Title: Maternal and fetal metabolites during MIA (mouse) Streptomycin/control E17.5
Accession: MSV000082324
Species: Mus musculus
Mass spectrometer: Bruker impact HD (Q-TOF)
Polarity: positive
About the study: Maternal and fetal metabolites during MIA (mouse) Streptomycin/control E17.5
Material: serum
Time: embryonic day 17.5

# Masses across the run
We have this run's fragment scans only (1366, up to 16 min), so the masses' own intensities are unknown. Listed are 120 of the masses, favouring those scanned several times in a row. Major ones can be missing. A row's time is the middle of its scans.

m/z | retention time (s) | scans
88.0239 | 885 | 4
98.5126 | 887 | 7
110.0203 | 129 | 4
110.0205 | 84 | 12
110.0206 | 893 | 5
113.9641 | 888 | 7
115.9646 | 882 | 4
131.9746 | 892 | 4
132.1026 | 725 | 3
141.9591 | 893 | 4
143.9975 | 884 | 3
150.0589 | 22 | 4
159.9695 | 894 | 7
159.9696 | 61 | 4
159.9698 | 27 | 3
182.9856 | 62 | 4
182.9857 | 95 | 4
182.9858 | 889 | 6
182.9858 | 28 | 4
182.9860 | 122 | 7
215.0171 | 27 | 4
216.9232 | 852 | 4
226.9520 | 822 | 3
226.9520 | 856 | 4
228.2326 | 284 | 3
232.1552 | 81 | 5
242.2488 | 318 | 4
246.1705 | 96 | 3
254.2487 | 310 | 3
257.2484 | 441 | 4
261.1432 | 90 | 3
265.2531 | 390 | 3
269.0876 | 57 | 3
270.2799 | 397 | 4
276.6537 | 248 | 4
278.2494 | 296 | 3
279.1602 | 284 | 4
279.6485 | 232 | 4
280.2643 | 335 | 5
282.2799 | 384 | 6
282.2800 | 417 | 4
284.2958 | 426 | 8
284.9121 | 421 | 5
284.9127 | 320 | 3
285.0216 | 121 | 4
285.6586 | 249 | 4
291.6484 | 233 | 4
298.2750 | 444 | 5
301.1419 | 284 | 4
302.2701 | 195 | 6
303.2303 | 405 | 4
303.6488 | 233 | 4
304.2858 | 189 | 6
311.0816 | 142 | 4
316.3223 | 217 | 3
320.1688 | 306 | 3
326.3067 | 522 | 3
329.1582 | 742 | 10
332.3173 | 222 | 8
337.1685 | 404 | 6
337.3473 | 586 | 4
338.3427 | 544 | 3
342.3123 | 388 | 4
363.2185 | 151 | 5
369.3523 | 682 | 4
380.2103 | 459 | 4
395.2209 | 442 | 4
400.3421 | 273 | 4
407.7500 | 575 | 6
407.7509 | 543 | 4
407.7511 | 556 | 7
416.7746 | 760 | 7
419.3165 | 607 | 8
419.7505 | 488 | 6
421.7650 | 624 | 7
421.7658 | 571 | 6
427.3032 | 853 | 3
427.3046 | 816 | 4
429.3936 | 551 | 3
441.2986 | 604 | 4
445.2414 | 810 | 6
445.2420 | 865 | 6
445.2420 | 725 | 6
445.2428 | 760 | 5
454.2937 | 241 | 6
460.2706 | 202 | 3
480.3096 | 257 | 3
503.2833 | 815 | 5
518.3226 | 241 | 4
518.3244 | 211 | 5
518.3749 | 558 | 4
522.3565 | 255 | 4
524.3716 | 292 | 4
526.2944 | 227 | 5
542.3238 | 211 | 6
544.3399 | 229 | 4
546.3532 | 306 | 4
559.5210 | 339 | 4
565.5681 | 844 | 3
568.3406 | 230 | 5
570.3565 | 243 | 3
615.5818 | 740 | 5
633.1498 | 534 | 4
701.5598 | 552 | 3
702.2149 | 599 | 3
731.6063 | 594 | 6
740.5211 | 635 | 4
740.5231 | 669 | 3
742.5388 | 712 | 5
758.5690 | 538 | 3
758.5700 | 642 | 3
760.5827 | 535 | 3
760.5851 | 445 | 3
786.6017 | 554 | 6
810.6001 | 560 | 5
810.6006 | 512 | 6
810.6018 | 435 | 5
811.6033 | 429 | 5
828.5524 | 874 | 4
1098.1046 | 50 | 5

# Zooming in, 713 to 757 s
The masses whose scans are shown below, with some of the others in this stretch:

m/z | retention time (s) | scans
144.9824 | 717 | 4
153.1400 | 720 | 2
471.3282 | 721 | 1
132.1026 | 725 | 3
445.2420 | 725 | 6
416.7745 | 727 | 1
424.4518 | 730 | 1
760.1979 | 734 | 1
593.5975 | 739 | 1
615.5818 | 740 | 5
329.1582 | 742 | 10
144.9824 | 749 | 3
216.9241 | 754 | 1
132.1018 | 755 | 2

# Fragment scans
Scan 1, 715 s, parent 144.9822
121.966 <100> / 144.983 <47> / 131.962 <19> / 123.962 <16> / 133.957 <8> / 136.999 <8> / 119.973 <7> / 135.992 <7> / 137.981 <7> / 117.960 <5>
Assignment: Likely inorganic or metal-containing ion.

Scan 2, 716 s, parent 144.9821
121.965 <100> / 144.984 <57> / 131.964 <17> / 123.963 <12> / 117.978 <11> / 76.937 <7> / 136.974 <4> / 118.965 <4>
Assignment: Likely inorganic or metal-containing ion.

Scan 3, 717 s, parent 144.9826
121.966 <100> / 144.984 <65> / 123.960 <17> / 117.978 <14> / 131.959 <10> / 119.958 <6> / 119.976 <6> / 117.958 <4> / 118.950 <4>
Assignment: Likely inorganic or metal-containing ion.

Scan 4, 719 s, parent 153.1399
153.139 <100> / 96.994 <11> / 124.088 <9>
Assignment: Best ion formula, uncertain: C9H17N2+. A better scan would help confirm this.

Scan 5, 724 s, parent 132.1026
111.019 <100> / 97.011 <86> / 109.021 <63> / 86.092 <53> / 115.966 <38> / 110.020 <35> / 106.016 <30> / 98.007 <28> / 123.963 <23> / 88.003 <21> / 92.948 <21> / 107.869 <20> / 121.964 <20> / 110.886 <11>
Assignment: Ion formula C6H14NO2+; adduct and structure open. A better scan would help confirm this. Much of the strong signal is not assigned to this ion.

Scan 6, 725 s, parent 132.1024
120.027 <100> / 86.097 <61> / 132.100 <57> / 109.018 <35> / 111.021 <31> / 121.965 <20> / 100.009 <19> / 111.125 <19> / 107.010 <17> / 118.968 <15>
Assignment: Neutral losses: CH2O2 to 86.097.

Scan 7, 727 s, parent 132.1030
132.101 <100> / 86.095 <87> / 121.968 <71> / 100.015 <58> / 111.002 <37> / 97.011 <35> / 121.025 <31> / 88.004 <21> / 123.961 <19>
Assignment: Best ion formula, uncertain: C6H14NO2+. A better scan would help confirm this. Much of the strong signal is not assigned to this ion.

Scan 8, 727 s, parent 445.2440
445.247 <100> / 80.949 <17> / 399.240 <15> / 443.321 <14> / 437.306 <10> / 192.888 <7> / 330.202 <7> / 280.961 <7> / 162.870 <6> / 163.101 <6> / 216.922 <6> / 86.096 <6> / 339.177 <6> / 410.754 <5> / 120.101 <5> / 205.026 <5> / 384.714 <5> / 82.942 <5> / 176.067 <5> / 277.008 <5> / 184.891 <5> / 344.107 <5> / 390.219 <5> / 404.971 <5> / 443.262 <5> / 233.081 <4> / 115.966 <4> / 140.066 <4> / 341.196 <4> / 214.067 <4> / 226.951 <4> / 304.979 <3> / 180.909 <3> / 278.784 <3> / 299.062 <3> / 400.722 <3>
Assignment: Neutral losses: CH2O2 to 399.240.

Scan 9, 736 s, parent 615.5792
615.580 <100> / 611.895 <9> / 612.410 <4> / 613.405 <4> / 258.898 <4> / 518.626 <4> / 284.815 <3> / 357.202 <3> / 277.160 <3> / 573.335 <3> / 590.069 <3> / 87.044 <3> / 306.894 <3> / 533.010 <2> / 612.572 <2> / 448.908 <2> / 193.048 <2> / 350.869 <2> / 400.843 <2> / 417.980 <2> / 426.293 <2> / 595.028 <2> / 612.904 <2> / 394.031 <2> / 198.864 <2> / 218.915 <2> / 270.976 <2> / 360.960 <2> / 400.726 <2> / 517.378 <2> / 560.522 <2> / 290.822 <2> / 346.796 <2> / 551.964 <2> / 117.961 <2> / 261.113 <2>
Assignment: Ion formula C38H76N2NaO2+; adduct and structure open. Another ion of the same compound would help confirm this.

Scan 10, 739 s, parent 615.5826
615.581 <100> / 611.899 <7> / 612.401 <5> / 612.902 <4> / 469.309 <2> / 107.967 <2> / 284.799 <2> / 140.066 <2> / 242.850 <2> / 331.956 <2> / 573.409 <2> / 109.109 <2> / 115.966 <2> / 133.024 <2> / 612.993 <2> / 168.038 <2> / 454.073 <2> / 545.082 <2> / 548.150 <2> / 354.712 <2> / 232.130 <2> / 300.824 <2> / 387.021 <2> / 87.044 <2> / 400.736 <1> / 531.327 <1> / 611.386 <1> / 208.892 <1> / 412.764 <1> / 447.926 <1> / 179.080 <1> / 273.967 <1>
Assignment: Ion formula C38H76N2NaO2+; adduct and structure open. Another ion of the same compound would help confirm this.

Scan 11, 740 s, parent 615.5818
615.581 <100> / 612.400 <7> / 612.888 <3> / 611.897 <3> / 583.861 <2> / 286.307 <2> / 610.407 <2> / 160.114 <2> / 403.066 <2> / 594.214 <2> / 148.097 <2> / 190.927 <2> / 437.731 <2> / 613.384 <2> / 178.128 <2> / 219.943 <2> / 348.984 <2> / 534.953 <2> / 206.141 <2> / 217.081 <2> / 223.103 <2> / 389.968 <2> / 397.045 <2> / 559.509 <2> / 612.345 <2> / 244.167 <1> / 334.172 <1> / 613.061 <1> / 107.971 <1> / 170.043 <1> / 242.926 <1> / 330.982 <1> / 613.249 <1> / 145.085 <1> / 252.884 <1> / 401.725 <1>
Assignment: Ion formula C38H76N2NaO2+; adduct and structure open. Another ion of the same compound would help confirm this.

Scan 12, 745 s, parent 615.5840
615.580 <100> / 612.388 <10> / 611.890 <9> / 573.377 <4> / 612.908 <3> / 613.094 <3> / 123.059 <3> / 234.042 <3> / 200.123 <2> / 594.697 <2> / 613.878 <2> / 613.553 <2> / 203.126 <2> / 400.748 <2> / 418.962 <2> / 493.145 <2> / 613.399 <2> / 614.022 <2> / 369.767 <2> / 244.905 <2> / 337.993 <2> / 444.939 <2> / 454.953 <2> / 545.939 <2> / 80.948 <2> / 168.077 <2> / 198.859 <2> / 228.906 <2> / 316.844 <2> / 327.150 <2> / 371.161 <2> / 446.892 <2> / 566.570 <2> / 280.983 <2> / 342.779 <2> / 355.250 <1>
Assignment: Best ion formula, uncertain: C38H76N2NaO2+. Another ion of the same compound would help confirm this.

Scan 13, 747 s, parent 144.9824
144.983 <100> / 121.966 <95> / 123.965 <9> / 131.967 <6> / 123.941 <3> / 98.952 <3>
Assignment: Likely inorganic or metal-containing ion.

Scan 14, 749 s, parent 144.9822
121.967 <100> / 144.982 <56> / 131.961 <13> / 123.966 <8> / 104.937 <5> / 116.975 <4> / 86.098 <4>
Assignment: Likely inorganic or metal-containing ion.

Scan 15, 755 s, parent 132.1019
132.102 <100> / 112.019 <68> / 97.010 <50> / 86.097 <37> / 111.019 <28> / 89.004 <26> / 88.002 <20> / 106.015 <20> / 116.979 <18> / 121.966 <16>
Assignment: Ion C6H14NO2+, likely [M+H]+ of C6H13NO2; structure open. Much of the strong signal is not assigned to this ion.

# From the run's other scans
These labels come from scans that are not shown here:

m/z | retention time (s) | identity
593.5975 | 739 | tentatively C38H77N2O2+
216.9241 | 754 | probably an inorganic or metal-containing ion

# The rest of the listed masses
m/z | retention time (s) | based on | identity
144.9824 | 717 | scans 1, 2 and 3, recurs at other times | probably an inorganic or metal-containing ion (perhaps background, or a peak's tail)
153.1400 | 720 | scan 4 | tentatively C9H17N2+
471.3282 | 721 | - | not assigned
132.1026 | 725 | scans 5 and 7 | probably C6H14NO2+ (the spectrum may be mixed)
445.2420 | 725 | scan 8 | not assigned
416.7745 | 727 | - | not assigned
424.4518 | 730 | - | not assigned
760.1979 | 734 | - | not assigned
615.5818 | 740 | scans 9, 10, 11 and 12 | probably C38H76N2NaO2+
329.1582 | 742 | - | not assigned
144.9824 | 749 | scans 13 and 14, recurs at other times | probably an inorganic or metal-containing ion (perhaps background, or a peak's tail)
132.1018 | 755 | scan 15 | probably C6H13NO2 [M+H]+ (the spectrum may be mixed)